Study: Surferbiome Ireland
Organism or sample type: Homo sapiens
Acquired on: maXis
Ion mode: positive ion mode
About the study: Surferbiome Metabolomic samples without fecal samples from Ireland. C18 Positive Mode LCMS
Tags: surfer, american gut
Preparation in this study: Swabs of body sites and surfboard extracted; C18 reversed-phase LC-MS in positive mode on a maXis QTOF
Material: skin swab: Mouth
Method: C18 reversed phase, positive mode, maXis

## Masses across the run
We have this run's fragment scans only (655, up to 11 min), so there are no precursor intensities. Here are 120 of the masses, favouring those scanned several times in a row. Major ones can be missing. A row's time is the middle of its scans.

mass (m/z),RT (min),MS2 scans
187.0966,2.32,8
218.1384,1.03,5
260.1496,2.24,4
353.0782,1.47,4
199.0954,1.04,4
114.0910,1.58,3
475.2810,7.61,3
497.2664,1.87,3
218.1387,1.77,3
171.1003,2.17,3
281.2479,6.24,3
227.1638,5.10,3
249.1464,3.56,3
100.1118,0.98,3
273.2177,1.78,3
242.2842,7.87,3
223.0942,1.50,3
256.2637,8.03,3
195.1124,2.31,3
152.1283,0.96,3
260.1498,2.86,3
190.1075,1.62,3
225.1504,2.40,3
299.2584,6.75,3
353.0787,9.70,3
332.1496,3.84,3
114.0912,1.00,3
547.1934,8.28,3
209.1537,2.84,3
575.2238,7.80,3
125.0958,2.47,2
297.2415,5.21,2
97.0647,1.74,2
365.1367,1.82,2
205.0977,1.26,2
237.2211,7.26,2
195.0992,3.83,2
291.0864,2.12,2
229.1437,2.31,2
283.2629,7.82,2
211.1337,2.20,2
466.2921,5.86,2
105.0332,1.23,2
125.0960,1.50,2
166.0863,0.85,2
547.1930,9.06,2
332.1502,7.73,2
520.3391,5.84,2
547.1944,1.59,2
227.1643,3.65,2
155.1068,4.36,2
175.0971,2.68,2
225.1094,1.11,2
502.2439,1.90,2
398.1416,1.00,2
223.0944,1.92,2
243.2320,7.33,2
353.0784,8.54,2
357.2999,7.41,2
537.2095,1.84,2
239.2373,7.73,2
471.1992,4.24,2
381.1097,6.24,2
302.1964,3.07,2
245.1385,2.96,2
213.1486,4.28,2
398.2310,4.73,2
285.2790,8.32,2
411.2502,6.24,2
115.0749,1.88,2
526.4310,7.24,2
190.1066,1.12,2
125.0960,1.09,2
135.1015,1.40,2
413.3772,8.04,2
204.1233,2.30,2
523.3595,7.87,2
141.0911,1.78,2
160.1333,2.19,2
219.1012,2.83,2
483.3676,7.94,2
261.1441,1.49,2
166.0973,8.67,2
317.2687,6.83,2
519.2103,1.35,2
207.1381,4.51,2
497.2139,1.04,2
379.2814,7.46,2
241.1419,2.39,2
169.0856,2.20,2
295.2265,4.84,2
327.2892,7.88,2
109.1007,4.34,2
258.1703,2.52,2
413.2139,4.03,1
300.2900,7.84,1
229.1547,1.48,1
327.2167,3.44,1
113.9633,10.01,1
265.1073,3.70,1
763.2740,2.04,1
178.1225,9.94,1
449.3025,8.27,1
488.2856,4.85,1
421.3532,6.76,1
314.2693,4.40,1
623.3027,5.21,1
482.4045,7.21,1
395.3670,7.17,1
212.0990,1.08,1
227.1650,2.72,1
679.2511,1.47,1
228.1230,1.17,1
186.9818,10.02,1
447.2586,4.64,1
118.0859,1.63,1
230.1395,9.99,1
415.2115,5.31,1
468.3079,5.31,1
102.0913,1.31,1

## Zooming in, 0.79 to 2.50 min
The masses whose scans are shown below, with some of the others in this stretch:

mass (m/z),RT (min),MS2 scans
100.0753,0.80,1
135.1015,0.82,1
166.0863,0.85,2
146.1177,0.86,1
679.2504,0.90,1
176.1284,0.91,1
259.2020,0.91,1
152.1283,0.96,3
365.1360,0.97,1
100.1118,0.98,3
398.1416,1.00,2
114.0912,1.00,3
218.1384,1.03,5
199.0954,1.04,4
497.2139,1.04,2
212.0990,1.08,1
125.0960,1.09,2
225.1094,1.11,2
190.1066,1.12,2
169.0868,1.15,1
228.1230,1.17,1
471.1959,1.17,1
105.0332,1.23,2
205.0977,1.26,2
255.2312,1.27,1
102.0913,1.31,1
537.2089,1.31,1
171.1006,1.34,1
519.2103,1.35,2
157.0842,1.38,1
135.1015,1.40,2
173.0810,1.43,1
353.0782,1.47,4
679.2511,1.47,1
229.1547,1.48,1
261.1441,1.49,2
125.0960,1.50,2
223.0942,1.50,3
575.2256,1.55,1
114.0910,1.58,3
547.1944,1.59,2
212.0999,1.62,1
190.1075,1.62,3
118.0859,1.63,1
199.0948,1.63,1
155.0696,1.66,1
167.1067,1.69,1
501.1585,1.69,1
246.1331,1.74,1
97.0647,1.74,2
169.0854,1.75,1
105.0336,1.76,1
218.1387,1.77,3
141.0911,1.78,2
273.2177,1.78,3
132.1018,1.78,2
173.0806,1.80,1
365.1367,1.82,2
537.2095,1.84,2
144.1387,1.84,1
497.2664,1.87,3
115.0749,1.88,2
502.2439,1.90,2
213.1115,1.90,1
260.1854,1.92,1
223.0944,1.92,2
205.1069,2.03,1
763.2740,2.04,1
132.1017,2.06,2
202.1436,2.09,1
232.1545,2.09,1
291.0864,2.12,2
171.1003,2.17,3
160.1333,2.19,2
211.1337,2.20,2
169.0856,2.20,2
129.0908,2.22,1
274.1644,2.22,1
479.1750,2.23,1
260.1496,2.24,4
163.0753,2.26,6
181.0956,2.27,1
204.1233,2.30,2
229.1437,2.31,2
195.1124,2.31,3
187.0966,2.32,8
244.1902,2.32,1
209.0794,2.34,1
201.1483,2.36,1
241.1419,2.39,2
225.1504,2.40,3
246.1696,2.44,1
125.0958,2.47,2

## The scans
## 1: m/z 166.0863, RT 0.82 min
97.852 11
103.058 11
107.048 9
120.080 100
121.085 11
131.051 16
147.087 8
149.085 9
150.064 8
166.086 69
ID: C9H12NO2+; most likely C9H11NO2 as [M+H]+. No structure assigned. (p = 0.91).
Assigned peaks: 120.080 = C8H10N+ | 166.086 = precursor

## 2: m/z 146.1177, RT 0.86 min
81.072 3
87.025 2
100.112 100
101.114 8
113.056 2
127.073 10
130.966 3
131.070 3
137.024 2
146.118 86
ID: Best ion formula, uncertain: C7H16NO2+. This spectrum alone may not be enough to confirm it. (p = 0.77).
Assigned peaks: 100.112 = C6H14N+ | 146.118 = precursor

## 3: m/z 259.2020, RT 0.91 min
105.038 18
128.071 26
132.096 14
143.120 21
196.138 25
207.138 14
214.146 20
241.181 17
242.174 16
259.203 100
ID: Best ion formula, uncertain: C13H27N2O3+. Much of the strong signal is not assigned to this ion.

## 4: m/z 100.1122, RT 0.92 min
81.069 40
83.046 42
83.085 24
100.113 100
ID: Ion formula C6H14N+; adduct and structure open.

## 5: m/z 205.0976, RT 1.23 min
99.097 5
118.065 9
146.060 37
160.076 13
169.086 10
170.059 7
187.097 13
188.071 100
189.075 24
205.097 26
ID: C11H13N2O2+; most likely C11H12N2O2 as [M+H]+. No structure assigned. (p = 0.90). Likely class: Indoles and derivatives.
Candidates for C11H12N2O2 [M+H]+, with the chance of each: Tryptophan, NC(Cc1c[nH]c2ccccc12)C(=O)O: 24% | 2-(1H-indol-3-ylmethylamino)acetic acid, O=C(O)CNCc1c[nH]c2ccccc12: 19% | other: 57%
Assigned peaks: 118.065 = C8H8N+ | 146.060 = C9H8NO+ | 160.076 = C10H10NO+ | 170.059 = C11H8NO+ | 188.071 = C11H10NO2+ | 205.097 = precursor

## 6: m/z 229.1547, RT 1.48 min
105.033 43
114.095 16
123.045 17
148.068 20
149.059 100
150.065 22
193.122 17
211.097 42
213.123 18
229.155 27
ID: Best ion formula, uncertain: C11H21N2O3+. This spectrum alone may not be enough to confirm it. Much of the strong signal is not assigned to this ion.

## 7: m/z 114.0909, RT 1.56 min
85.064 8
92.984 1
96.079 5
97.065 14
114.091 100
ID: Ion formula C6H12NO+; adduct and structure open. (p = 0.94).
Assigned peaks: 85.064 = C5H9O+ | 97.065 = C6H9O+ | 114.091 = precursor

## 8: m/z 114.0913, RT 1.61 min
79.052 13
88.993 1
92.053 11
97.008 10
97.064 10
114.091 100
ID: Ion formula C6H12NO+; adduct and structure open.

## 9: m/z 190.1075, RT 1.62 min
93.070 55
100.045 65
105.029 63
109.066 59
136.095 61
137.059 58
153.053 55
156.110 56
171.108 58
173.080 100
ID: Ion formula C8H16NO4+; adduct and structure open. Much of the strong signal is not assigned to this ion.

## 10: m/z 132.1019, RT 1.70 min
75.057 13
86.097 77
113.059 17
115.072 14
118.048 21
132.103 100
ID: C6H14NO2+; most likely C6H13NO2 as [M+H]+. No structure assigned. (p = 0.89). Likely class: Carboxylic acids and derivatives.
Candidates for C6H13NO2 [M+H]+, with the chance of each: (2-amino-3-methylbutan-2-yl) formate, CC(C)C(C)(N)OC=O: 6% | Leucine, CC(C)CC(N)C(=O)O: 4% | Isoleucine, CCC(C)C(N)C(=O)O: 4% | other: 86%
Assigned peaks: 86.097 = C5H12N+ | 132.103 = precursor

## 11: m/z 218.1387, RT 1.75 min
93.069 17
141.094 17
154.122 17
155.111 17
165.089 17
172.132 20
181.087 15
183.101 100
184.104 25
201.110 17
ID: Ion formula C10H20NO4+; adduct and structure open.

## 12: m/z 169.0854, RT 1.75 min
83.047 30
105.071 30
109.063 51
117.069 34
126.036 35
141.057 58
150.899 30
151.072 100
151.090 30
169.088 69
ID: Losses from the precursor: C2H4O2 to 109.063. By mass alone: 117.069 C9H9+. No confident formula. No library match.

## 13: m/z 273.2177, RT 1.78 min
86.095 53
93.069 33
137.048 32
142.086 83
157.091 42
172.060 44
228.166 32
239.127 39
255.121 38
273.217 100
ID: C14H29N2O3+; most likely C14H28N2O3 as [M+H]+. No structure assigned. Much of the strong signal is not assigned to this ion.

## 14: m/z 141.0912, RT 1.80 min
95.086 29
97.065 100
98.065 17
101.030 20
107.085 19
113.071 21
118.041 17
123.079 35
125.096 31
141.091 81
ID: Ion formula C8H13O2+; adduct and structure open.

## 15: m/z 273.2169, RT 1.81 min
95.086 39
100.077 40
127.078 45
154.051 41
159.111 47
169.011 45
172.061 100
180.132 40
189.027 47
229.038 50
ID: Best ion formula, uncertain: C14H29N2O3+. This scan alone may not settle the call. Much of the strong signal is not assigned to this ion.

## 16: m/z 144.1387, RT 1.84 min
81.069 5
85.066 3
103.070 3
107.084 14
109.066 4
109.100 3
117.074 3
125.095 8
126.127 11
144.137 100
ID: Ion formula C8H18NO+; adduct and structure open.

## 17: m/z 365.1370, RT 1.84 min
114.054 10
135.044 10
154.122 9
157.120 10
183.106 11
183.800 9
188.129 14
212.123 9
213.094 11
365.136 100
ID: Best ion formula, uncertain: C20H22NaO5+. This ion alone may not settle the call.

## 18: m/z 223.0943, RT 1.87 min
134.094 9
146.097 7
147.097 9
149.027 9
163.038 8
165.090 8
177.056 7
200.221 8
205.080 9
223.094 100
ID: Best ion formula, uncertain: C10H16NaO4+.

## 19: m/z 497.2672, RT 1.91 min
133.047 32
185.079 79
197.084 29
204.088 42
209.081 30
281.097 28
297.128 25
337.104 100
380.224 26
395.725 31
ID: No confident formula. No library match.

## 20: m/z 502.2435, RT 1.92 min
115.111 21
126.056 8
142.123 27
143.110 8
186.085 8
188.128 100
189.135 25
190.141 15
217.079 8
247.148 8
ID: By mass alone: 126.056 C6H8NO2+. No confident formula. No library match.

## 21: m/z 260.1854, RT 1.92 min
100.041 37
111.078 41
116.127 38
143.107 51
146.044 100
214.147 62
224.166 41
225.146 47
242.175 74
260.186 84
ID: Best ion formula, uncertain: C13H26NO4+.

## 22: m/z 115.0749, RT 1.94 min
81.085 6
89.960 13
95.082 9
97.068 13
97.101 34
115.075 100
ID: Ion formula C6H11O2+; adduct and structure open. This scan alone may not settle the call.

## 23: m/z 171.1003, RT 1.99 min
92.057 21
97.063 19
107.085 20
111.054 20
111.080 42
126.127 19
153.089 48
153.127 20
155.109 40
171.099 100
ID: Losses from the precursor: H2O to 153.089, CH2O2 + H2O to 107.085. By mass alone: 107.085 C8H11+. No confident formula. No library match.

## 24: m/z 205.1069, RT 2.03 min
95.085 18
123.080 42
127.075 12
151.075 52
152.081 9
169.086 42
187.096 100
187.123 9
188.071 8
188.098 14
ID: C9H17O5+; most likely C9H16O5 as [M+H]+. No structure assigned. (p = 0.92).
Assigned peaks: 95.085 = C7H11+ | 123.080 = C8H11O+ | 127.075 = C7H11O2+ | 151.075 = C9H11O2+ | 169.086 = C9H13O3+ | 187.096 = C9H15O4+

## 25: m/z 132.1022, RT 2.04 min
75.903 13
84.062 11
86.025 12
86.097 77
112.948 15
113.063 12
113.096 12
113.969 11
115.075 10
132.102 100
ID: C6H14NO2+; most likely C6H13NO2 as [M+H]+. No structure assigned.

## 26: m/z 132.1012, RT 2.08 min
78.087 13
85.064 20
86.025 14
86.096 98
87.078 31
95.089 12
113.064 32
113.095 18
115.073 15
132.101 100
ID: Ion formula C6H14NO2+; adduct and structure open. This scan alone may not settle the call.

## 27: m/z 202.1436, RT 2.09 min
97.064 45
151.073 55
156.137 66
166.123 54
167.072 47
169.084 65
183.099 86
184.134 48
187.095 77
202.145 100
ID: Best ion formula, uncertain: C10H20NO3+. Much of the strong signal is not assigned to this ion.

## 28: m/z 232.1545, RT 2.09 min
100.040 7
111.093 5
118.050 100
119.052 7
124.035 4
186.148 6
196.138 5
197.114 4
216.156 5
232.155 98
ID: Ion formula C11H22NO4+; adduct and structure open. (p = 0.96).
Assigned peaks: 118.050 = C4H8NO3+ | 186.148 = C10H20NO2+ | 232.155 = precursor

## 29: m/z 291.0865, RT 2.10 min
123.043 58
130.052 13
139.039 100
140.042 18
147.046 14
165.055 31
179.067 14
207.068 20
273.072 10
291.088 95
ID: Ion formula C15H15O6+; adduct and structure open. This scan alone may not settle the call. (p = 0.98).
Candidates for C15H14O6 [M+H]+, with the chance of each: epicatechin, Oc1cc(O)c2c(c1)OC(c1ccc(O)c(O)c1)C(O)C2: 24% | 3`,4,4`,5,7-Pentahydroxyflavan, Oc1cc(O)c2c(c1)OC(c1ccc(O)c(O)c1)CC2O: 4% | O=C1C=CC(C2Oc3cc(O)cc(O)c3CC2O)CC1=O: 3% | other: 69%
Assigned peaks: 123.043 = C7H7O2+ | 139.039 = C7H7O3+ | 165.055 = C9H9O3+ | 291.088 = precursor

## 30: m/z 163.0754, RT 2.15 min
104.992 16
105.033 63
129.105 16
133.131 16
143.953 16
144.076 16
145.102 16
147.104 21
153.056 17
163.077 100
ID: No confident formula. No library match.

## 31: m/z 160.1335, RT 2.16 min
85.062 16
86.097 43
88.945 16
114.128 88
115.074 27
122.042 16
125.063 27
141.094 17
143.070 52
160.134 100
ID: Ion formula C8H18NO2+; adduct and structure open.

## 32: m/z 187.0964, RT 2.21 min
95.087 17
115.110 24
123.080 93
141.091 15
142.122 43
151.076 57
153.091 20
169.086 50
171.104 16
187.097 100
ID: C9H15O4+; most likely C9H14O4 as [M+H]+. No structure assigned.

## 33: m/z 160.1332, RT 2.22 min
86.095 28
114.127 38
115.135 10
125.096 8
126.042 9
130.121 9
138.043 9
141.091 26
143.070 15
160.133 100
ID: Ion formula C8H18NO2+; adduct and structure open.

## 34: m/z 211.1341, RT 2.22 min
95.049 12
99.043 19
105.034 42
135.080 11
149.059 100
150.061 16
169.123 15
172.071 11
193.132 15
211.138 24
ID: Best ion formula, uncertain: C12H19O3+. (p = 0.79).
Assigned peaks: 95.049 = C6H7O+ | 99.043 = C5H7O2+ | 105.034 = C7H5O+ | 135.080 = C9H11O+ | 149.059 = C9H9O2+ | 169.123 = C10H17O2+

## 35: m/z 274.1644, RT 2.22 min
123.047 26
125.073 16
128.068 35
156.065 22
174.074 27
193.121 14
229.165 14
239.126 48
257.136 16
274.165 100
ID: Losses from the precursor: NH3 to 257.136, H2O + NH3 to 239.126. No confident formula. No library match.

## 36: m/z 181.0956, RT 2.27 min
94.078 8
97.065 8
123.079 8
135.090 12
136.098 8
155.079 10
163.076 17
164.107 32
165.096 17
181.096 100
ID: Losses from the precursor: CH2O2 to 135.090. By mass alone: 97.065 C6H9O+. No confident formula. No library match.

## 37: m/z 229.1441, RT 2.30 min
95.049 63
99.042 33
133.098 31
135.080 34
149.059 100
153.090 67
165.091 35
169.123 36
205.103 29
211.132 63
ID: Ion formula C12H21O4+; adduct and structure open. (p = 0.94).
Assigned peaks: 95.049 = C6H7O+ | 135.080 = C9H11O+ | 149.059 = C9H9O2+ | 153.090 = C9H13O2+ | 165.091 = C10H13O2+ | 169.123 = C10H17O2+ | 211.132 = C12H19O3+

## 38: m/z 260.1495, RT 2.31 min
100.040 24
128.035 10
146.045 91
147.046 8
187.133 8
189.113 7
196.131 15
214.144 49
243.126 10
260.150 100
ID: C12H22NO5+; most likely C12H21NO5 as [M+H]+. No structure assigned. (p = 0.92). Likely class: Carboxylic acids and derivatives.
Assigned peaks: 100.040 = C4H6NO2+ | 128.035 = C5H6NO3+ | 146.045 = C5H8NO4+ | 187.133 = C10H19O3+ | 189.113 = C9H17O4+ | 214.144 = C11H20NO3+ | 260.150 = precursor

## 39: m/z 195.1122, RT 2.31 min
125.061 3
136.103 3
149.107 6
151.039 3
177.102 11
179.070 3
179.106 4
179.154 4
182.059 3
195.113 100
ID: Best ion formula, uncertain: C10H15N2O2+. This scan alone may not settle the call.

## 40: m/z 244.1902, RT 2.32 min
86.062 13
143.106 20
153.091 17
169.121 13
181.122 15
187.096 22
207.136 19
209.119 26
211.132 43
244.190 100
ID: No confident formula. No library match.

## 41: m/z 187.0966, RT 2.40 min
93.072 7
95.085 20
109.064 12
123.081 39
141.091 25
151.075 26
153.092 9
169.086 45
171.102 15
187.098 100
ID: Ion formula C9H15O4+; adduct and structure open. (p = 0.99).
Assigned peaks: 95.085 = C7H11+ | 109.064 = C7H9O+ | 123.081 = C8H11O+ | 141.091 = C8H13O2+ | 151.075 = C9H11O2+ | 169.086 = C9H13O3+ | 187.098 = precursor

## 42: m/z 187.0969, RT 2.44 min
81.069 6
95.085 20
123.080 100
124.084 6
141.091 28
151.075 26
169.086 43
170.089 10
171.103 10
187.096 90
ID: Ion formula C9H15O4+; adduct and structure open. (p = 1.00).
Assigned peaks: 81.069 = C6H9+ | 95.085 = C7H11+ | 123.080 = C8H11O+ | 141.091 = C8H13O2+ | 151.075 = C9H11O2+ | 169.086 = C9H13O3+ | 187.096 = precursor

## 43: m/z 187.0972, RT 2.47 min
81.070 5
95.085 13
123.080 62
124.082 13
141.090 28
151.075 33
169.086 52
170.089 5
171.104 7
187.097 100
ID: Ion formula C9H15O4+; adduct and structure open. (p = 1.00).
Assigned peaks: 81.070 = C6H9+ | 95.085 = C7H11+ | 123.080 = C8H11O+ | 141.090 = C8H13O2+ | 151.075 = C9H11O2+ | 169.086 = C9H13O3+ | 187.097 = precursor

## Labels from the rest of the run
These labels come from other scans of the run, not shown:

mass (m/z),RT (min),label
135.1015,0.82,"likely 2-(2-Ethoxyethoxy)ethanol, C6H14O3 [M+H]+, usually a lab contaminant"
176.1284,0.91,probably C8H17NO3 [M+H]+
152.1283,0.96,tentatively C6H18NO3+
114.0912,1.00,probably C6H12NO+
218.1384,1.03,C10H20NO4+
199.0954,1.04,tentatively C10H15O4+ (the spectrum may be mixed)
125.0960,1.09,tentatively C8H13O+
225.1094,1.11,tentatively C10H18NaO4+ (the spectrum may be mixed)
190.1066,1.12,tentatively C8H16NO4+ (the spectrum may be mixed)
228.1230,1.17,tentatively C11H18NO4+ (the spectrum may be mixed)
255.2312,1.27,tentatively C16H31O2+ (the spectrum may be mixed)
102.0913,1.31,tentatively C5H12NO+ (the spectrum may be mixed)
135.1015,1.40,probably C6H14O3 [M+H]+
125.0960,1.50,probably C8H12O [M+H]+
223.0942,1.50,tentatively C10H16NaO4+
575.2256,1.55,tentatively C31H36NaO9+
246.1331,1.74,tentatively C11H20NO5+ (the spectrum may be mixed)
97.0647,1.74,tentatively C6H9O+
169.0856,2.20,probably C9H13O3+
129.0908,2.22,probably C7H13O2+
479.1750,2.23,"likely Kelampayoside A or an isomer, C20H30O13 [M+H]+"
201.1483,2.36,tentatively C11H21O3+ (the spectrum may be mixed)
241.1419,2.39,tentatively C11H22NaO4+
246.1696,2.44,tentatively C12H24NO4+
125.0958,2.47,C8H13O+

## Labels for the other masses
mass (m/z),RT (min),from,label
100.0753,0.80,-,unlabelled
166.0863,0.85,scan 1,probably C9H11NO2 [M+H]+
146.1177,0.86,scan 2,tentatively C7H16NO2+
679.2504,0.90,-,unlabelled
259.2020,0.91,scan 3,tentatively C13H27N2O3+ (the spectrum may be mixed)
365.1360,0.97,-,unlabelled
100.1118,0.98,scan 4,probably C6H14N+
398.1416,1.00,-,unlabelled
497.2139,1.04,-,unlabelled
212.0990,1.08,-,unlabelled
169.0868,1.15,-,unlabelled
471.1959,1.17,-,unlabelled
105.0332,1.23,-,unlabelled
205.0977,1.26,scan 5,probably C11H12N2O2 [M+H]+
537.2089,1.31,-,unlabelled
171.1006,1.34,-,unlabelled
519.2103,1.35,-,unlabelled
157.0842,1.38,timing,probably [M+Na]+ of the molecule that gives 135.1015 (C6H14O3)
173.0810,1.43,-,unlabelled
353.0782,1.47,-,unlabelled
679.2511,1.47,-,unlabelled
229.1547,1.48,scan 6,tentatively C11H21N2O3+ (the spectrum may be mixed)
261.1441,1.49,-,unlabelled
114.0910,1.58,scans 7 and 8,C6H12NO+
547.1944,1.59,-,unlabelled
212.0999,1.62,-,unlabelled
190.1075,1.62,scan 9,probably C8H16NO4+ (the spectrum may be mixed)
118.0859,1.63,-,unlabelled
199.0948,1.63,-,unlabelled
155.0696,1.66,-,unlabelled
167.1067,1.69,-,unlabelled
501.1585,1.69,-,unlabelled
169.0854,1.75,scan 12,unlabelled
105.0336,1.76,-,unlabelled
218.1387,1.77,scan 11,probably C10H20NO4+
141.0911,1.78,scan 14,probably C8H13O2+
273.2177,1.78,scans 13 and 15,probably C14H28N2O3 [M+H]+ (the spectrum may be mixed)
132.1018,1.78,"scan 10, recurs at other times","probably C6H13NO2 [M+H]+ (perhaps background, or a peak's tail)"
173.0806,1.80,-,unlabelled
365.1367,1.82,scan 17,tentatively C20H22NaO5+
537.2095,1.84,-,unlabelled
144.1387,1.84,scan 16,probably C8H18NO+
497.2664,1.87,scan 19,unlabelled
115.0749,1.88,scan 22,probably C6H11O2+
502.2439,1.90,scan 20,unlabelled
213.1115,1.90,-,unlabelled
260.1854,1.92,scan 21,tentatively C13H26NO4+
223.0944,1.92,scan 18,tentatively C10H16NaO4+
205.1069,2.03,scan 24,probably C9H16O5 [M+H]+
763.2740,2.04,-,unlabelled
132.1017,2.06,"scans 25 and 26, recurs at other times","probably C6H13NO2 [M+H]+ (perhaps background, or a peak's tail)"
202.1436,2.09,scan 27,tentatively C10H20NO3+ (the spectrum may be mixed)
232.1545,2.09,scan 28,C11H22NO4+
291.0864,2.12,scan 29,probably C15H15O6+
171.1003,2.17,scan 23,unlabelled
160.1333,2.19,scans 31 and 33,probably C8H18NO2+
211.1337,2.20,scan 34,tentatively C12H19O3+
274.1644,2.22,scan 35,unlabelled
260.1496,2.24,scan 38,probably C12H21NO5 [M+H]+
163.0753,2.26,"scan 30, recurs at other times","unlabelled (perhaps background, or a peak's tail)"
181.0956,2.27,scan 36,unlabelled
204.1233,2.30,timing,probably [M+NH4]+ of the molecule that gives 187.0966 (C9H14O4)
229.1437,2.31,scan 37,C12H21O4+
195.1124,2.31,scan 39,tentatively C10H15N2O2+
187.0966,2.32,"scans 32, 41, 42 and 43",probably C9H14O4 [M+H]+
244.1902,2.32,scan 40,unlabelled
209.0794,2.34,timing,probably [M+Na]+ of the molecule that gives 187.0966 (C9H14O4)
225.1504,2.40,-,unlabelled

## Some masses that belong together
- At 1.40 min, 2 masses probably come from one molecule, C6H14O3: 135.1015 [M+H]+ and 157.0842 [M+Na]+.
- At 2.32 min, 3 masses probably come from one molecule, C9H14O4: 187.0966 [M+H]+, 209.0794 [M+Na]+ and 204.1233 [M+NH4]+.